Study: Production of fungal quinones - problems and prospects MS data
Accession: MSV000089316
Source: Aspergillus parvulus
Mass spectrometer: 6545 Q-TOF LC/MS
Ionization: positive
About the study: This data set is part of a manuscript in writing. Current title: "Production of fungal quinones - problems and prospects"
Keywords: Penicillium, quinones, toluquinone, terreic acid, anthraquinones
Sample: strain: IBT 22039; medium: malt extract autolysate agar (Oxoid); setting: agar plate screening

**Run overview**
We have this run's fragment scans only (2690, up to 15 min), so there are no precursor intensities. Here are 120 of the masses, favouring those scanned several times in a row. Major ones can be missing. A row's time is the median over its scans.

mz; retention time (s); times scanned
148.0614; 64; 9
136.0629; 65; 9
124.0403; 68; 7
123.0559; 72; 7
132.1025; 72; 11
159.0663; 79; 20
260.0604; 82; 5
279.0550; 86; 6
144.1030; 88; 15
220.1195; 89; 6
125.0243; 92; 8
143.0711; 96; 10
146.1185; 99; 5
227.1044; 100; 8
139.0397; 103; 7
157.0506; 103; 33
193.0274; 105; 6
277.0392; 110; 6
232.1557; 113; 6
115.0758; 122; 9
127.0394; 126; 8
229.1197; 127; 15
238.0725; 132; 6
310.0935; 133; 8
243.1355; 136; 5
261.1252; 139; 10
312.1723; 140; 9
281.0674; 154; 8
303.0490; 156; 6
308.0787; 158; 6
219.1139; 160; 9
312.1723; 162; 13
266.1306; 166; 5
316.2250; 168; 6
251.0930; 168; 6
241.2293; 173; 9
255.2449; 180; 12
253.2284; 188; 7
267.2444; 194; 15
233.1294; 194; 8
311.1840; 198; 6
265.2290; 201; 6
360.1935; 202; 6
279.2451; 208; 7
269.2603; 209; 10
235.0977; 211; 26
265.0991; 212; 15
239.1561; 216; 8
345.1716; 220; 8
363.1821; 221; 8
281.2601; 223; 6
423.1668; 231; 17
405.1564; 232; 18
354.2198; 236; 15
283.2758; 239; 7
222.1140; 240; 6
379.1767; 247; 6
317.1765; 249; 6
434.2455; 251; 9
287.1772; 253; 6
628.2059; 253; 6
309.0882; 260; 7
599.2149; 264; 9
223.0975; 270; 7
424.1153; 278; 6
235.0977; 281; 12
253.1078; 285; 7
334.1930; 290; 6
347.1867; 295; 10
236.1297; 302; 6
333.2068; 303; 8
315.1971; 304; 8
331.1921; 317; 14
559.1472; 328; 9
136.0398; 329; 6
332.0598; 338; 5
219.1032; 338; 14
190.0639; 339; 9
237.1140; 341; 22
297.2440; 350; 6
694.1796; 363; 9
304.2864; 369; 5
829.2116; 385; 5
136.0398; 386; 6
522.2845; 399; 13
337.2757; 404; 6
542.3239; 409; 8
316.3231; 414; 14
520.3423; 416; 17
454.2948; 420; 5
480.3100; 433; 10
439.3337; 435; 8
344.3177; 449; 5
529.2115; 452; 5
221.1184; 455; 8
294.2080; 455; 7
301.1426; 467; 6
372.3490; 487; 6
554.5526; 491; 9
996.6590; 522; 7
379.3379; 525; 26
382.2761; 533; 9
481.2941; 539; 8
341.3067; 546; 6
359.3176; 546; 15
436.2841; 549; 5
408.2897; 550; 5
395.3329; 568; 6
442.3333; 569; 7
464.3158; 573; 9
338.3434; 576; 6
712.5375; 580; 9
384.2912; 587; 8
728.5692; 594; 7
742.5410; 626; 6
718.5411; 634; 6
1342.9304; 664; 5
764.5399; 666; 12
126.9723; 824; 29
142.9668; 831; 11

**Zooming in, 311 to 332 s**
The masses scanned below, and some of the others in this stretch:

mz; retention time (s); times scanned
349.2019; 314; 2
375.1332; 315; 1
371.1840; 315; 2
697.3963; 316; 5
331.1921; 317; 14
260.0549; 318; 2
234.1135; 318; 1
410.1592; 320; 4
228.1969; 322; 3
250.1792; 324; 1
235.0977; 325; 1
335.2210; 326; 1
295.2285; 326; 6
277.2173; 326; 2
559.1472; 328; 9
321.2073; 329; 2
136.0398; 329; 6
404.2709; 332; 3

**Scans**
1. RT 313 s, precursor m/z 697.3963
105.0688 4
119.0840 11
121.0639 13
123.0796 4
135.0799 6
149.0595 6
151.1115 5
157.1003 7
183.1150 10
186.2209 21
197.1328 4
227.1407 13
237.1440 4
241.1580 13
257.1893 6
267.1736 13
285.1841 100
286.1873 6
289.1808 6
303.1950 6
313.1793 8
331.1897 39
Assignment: Low-mass fragments fit 157.1003 C12H13+, 135.0799 C9H11O+, 119.0840 C9H11+. Formula: undetermined. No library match.

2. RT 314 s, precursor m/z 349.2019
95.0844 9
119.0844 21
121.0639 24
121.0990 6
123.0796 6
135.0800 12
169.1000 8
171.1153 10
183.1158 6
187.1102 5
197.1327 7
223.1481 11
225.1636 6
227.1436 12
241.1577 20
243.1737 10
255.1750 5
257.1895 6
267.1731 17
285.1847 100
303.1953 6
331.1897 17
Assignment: Ion formula C20H29O5+; adduct and structure open. (p = 0.99).
Fragment ions: 331.1897: C20H27O4+ loss of H2O; 303.1953: C19H27O3+ loss of CH2O2; 285.1847: C19H25O2+ loss of CH2O2 + H2O; 267.1731: C19H23O+; 257.1895: C18H25O+ loss of C2H4O4; 243.1737: C17H23O+; 241.1577: C17H21O+; 225.1636: C17H21+; 223.1481: C17H19+; 187.1102: C13H15O+; 183.1158: C14H15+; 171.1153: C13H15+; 169.1000: C13H13+; 135.0800: C9H11O+; 123.0796: C8H11O+; 121.0639: C8H9O+; 119.0844: C9H11+; 95.0844: C7H11+

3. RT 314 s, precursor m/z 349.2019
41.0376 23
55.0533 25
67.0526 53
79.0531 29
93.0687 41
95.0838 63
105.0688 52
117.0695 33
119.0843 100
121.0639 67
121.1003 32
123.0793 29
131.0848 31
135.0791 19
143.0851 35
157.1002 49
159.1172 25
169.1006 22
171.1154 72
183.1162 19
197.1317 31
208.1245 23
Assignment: Ion formula C20H29O5+; adduct and structure open. (p = 0.99).
Fragment ions: 197.1317: C15H17+; 183.1162: C14H15+; 171.1154: C13H15+; 169.1006: C13H13+; 157.1002: C12H13+; 143.0851: C11H11+; 135.0791: C9H11O+; 131.0848: C10H11+; 123.0793: C8H11O+; 121.1003: C9H13+; 121.0639: C8H9O+; 119.0843: C9H11+; 117.0695: C9H9+; 105.0688: C8H9+; 93.0687: C7H9+; 79.0531: C6H7+; 55.0533: C4H7+; 41.0376: C3H5+

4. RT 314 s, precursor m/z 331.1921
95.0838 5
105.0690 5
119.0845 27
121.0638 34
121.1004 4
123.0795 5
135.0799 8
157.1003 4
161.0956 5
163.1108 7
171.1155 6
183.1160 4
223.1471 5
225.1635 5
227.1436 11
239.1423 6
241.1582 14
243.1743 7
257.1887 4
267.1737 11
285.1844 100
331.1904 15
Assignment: Level 3: related to the [M+H]+ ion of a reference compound, CC1=CC(=O)CC2C1CCC(C)C21COC(c2ccoc2)C1=O, with +CH4 (+16.0313 Da). Ion C20H27O4+, neutral C20H26O4. The scaffold is a hypothesis.
Fragment ions: 331.1904: C20H27O4+ precursor; 285.1844: C19H25O2+ loss of CH2O2; 267.1737: C19H23O+ loss of CH2O2 + H2O; 257.1887: C18H25O+ loss of C2H2O3; 243.1743: C17H23O+ loss of C3H4O3; 241.1582: C17H21O+ loss of C3H6O3; 225.1635: C17H21+; 223.1471: C17H19+; 183.1160: C14H15+; 171.1155: C13H15+; 161.0956: C11H13O+; 157.1003: C12H13+; 123.0795: C8H11O+; 121.1004: C9H13+; 121.0638: C8H9O+; 119.0845: C9H11+; 105.0690: C8H9+; 95.0838: C7H11+

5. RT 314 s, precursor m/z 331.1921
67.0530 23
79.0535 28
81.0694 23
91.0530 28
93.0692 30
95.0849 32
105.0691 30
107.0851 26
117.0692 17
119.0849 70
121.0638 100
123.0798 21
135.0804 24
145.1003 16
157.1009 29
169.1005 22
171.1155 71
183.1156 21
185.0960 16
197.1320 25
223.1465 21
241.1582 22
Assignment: Ion formula C20H27O4+; adduct and structure open. (p = 1.00).
Fragment ions: 241.1582: C17H21O+ loss of C3H6O3; 223.1465: C17H19+; 197.1320: C15H17+; 185.0960: C13H13O+; 183.1156: C14H15+; 171.1155: C13H15+; 169.1005: C13H13+; 157.1009: C12H13+; 145.1003: C11H13+; 135.0804: C9H11O+; 123.0798: C8H11O+; 121.0638: C8H9O+; 119.0849: C9H11+; 117.0692: C9H9+; 107.0851: C8H11+; 105.0691: C8H9+; 95.0849: C7H11+; 93.0692: C7H9+; 91.0530: C7H7+; 81.0694: C6H9+; 79.0535: C6H7+; 67.0530: C5H7+

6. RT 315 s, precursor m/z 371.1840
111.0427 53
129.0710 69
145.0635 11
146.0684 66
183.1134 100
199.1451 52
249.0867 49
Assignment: Ion C20H28NaO5+, likely [M+Na]+ of C20H28O5; structure open. Another ion of the same compound would help confirm this. (p = 0.91).
Fragment ions: 145.0635: C10H9O+; 111.0427: C6H7O2+

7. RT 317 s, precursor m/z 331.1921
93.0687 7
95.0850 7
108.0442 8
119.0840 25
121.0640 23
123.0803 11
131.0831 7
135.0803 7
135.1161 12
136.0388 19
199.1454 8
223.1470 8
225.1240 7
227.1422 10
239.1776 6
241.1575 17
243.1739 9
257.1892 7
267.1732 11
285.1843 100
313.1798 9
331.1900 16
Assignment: Ion formula C20H27O4+; adduct and structure open. (p = 1.00).
Fragment ions: 331.1900: C20H27O4+ precursor; 313.1798: C20H25O3+ loss of H2O; 285.1843: C19H25O2+ loss of CH2O2; 267.1732: C19H23O+ loss of CH2O2 + H2O; 257.1892: C18H25O+ loss of C2H2O3; 243.1739: C17H23O+ loss of C3H4O3; 241.1575: C17H21O+ loss of C3H6O3; 239.1776: C18H23+ loss of C2H4O4; 227.1422: C16H19O+; 223.1470: C17H19+; 135.1161: C10H15+; 135.0803: C9H11O+; 123.0803: C8H11O+; 121.0640: C8H9O+; 119.0840: C9H11+; 95.0850: C7H11+; 93.0687: C7H9+

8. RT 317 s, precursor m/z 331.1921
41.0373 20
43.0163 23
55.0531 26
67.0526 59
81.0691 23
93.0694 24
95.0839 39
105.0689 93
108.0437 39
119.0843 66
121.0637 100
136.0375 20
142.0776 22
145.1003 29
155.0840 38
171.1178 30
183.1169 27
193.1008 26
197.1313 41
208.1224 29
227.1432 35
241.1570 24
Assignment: Ion formula C20H27O4+; adduct and structure open. (p = 1.00).
Fragment ions: 241.1570: C17H21O+ loss of C3H6O3; 208.1224: C16H16+•; 197.1313: C15H17+; 183.1169: C14H15+; 155.0840: C12H11+; 145.1003: C11H13+; 142.0776: C11H10+•; 121.0637: C8H9O+; 119.0843: C9H11+; 105.0689: C8H9+; 95.0839: C7H11+; 93.0694: C7H9+; 81.0691: C6H9+; 55.0531: C4H7+; 41.0373: C3H5+

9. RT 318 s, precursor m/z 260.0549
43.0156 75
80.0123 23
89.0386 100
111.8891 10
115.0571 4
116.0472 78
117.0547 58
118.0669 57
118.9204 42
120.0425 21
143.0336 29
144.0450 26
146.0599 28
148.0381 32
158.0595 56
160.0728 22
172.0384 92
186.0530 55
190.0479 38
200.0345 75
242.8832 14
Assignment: Low-mass fragments fit 117.0547 C5H9O3+, 89.0386 C7H5+, 80.0123 C4H2NO+. Formula: undetermined. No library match.

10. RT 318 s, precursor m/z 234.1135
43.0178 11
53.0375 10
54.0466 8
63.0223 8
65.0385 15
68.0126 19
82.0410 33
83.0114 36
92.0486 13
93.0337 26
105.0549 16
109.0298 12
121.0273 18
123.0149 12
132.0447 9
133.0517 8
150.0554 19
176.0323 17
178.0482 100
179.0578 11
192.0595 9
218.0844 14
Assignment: Ion C13H16NO3+, likely [M+H]+ of C13H15NO3; structure open. (p = 0.84).
Fragment ions: 178.0482: C9H8NO3+ loss of C4H8; 176.0323: C9H6NO3+ loss of C4H10; 121.0273: C7H5O2+; 105.0549: C4H9O3+; 93.0337: C6H5O+; 92.0486: C6H6N+; 83.0114: C4H3O2+; 68.0126: C3H2NO+; 65.0385: C5H5+; 63.0223: C5H3+; 53.0375: C4H5+; 43.0178: C2H3O+

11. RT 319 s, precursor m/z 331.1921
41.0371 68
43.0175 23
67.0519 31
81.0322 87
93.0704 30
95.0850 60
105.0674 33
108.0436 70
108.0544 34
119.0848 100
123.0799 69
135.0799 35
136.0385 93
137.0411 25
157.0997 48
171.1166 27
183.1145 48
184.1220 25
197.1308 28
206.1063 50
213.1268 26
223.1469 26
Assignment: Ion C20H27O4+, likely [M+H]+ of C20H26O4; structure open. (p = 0.80).
Fragment ions: 223.1469: C17H19+; 213.1268: C15H17O+; 197.1308: C15H17+; 183.1145: C14H15+; 171.1166: C13H15+; 157.0997: C12H13+; 135.0799: C9H11O+; 123.0799: C8H11O+; 119.0848: C9H11+; 95.0850: C7H11+; 81.0322: C5H5O+; 43.0175: C2H3O+

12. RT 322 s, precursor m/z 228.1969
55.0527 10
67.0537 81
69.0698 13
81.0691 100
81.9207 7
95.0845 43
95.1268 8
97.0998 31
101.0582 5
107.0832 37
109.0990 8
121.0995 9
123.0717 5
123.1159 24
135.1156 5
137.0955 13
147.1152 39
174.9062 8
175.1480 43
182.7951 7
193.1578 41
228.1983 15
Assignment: Ion formula C13H26NO2+; adduct and structure open. (p = 0.99).
Fragment ions: 193.1578: C13H21O+ loss of H2O + NH3; 175.1480: C13H19+ loss of 2 H2O + NH3; 147.1152: C11H15+; 135.1156: C10H15+; 123.1159: C9H15+; 121.0995: C9H13+; 101.0582: C5H9O2+; 97.0998: C7H13+; 95.0845: C7H11+; 81.0691: C6H9+; 69.0698: C5H9+; 67.0537: C5H7+

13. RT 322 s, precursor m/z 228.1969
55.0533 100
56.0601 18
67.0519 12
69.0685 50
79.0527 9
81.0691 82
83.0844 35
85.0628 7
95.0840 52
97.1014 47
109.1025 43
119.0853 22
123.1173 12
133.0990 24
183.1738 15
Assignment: Ion formula C13H26NO2+; adduct and structure open. (p = 0.98).
Fragment ions: 183.1738: C12H23O+ loss of CH3NO; 119.0853: C9H11+; 97.1014: C7H13+; 95.0840: C7H11+; 83.0844: C6H11+; 81.0691: C6H9+; 79.0527: C6H7+; 69.0685: C5H9+; 55.0533: C4H7+

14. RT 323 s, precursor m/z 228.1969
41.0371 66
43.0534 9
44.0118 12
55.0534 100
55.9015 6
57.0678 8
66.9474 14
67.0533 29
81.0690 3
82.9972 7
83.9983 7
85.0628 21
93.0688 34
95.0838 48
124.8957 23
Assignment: Ion C13H26NO2+, likely [M+H]+ of C13H25NO2; structure open. (p = 0.92).
Structure candidates for C13H25NO2 [M+H]+, most likely first: 0.18 13-oxotridecanamide, NC(=O)CCCCCCCCCCCC=O; 0.06 12-oxotridecanamide, CC(=O)CCCCCCCCCCC(N)=O; 0.76 not listed
Fragment ions: 95.0838: C7H11+; 93.0688: C7H9+; 67.0533: C5H7+; 55.0534: C4H7+; 44.0118: CH2NO+; 43.0534: C3H7+

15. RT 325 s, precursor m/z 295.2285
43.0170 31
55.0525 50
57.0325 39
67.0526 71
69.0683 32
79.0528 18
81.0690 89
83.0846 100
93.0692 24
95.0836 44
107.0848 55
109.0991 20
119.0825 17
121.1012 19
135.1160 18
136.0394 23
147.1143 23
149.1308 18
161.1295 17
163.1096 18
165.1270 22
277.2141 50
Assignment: Ion formula C18H31O3+; adduct and structure open. (p = 1.00).
Fragment ions: 277.2141: C18H29O2+ loss of H2O; 165.1270: C11H17O+; 149.1308: C11H17+; 135.1160: C10H15+; 121.1012: C9H13+; 107.0848: C8H11+; 93.0692: C7H9+; 83.0846: C6H11+; 81.0690: C6H9+; 79.0528: C6H7+; 57.0325: C3H5O+; 43.0170: C2H3O+

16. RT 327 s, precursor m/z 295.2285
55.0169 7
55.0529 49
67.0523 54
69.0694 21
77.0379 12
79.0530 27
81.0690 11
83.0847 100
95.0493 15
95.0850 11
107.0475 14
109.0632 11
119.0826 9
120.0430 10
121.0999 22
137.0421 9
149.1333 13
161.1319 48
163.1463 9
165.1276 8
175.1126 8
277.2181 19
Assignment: Ion formula C18H31O3+; adduct and structure open. (p = 1.00).
Fragment ions: 163.1463: C12H19+; 161.1319: C12H17+; 121.0999: C9H13+; 109.0632: C7H9O+; 107.0475: C7H7O+; 95.0850: C7H11+; 95.0493: C6H7O+; 83.0847: C6H11+; 81.0690: C6H9+; 79.0530: C6H7+; 77.0379: C6H5+; 69.0694: C5H9+; 55.0529: C4H7+; 55.0169: C3H3O+

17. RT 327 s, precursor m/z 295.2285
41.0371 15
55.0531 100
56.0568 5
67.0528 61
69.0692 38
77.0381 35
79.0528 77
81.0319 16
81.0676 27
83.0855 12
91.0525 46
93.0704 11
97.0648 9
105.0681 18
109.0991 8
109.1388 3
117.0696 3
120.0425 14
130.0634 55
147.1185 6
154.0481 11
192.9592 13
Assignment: Ion formula C18H31O3+; adduct and structure open. (p = 1.00).
Fragment ions: 105.0681: C8H9+; 97.0648: C6H9O+; 83.0855: C6H11+; 81.0319: C5H5O+; 79.0528: C6H7+; 77.0381: C6H5+; 69.0692: C5H9+; 67.0528: C5H7+; 55.0531: C4H7+

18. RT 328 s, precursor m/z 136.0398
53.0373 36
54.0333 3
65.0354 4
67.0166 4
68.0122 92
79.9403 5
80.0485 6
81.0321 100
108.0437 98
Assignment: Ion formula C7H6NO2+; adduct and structure open. (p = 1.00).
Fragment ions: 108.0437: C6H6NO+ loss of CO; 81.0321: C5H5O+ loss of C2HNO; 80.0485: C5H6N+ loss of C2O2; 68.0122: C3H2NO+ loss of C4H4O; 53.0373: C4H5+ loss of C3HNO2

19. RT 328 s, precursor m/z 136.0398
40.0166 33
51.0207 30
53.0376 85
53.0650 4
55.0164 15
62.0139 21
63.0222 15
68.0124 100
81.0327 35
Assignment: Ion formula C7H6NO2+; adduct and structure open. (p = 0.98).
Fragment ions: 81.0327: C5H5O+ loss of C2HNO; 68.0124: C3H2NO+ loss of C4H4O; 63.0222: C5H3+ loss of C2H3NO2; 55.0164: C3H3O+ loss of C4H3NO; 53.0376: C4H5+ loss of C3HNO2

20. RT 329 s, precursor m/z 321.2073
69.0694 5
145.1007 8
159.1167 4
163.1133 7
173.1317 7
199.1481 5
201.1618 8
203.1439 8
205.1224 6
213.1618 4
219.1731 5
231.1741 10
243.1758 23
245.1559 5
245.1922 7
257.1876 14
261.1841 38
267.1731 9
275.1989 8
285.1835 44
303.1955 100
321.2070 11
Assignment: Ion C19H29O4+, likely [M+H]+ of C19H28O4; structure open. (p = 0.90).
Structure candidates for C19H28O4 [M+H]+, most likely first: 0.44 CC(=O)C1OC(=O)CC2C1(C)CCC1C(C)(C)C(=O)CCC12C; 0.11 CC(=O)CC1C(=O)C2COC(C)(C)C3CCC(C)(CC23)C1C=O; 0.09 CC12COC(=O)CC1CCC1C2C(=O)CC2(C)C1CCC2(C)O; 0.36 not listed
Fragment ions: 321.2070: C19H29O4+ precursor; 303.1955: C19H27O3+ loss of H2O; 285.1835: C19H25O2+ loss of 2 H2O; 275.1989: C18H27O2+ loss of CH2O2; 267.1731: C19H23O+ loss of 3 H2O; 261.1841: C17H25O2+ loss of C2H4O2; 257.1876: C18H25O+ loss of CH2O2 + H2O; 231.1741: C16H23O+ loss of C3H6O3; 219.1731: C15H23O+; 213.1618: C16H21+; 201.1618: C15H21+; 199.1481: C15H19+; 173.1317: C13H17+; 159.1167: C12H15+; 145.1007: C11H13+; 69.0694: C5H9+

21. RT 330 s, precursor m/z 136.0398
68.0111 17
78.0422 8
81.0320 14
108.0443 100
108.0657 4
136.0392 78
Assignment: Ion C7H6NO2+, likely [M+H]+ of C7H5NO2; structure open. (p = 0.90).
Fragment ions: 136.0392: C7H6NO2+ precursor; 108.0443: C6H6NO+ loss of CO; 81.0320: C5H5O+ loss of C2HNO

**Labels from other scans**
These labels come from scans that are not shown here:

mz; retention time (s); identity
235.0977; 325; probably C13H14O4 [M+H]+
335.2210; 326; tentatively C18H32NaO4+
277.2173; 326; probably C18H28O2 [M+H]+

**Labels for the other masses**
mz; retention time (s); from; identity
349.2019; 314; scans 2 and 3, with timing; probably [M+H]+ of the molecule that gives 371.1840 (C20H28O5)
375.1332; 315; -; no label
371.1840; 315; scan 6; probably C20H28O5 [M+Na]+
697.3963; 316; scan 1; no label
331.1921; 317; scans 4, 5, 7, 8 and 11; probably C20H26O4 [M+H]+
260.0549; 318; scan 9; no label
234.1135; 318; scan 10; probably C13H15NO3 [M+H]+
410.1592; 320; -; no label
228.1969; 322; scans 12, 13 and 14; probably C13H25NO2 [M+H]+
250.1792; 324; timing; probably [M+Na]+ of the molecule that gives 228.1969 (C13H25NO2)
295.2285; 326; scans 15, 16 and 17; C18H31O3+
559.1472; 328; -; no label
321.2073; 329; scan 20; probably C19H28O4 [M+H]+
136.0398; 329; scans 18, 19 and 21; probably C7H5NO2 [M+H]+
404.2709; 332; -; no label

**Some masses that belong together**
- At 315 s, 2 masses probably come from one molecule, C20H28O5: 371.1840 [M+Na]+ and 349.2019 [M+H]+.
- At 322 s, 2 masses probably come from one molecule, C13H25NO2: 228.1969 [M+H]+ and 250.1792 [M+Na]+.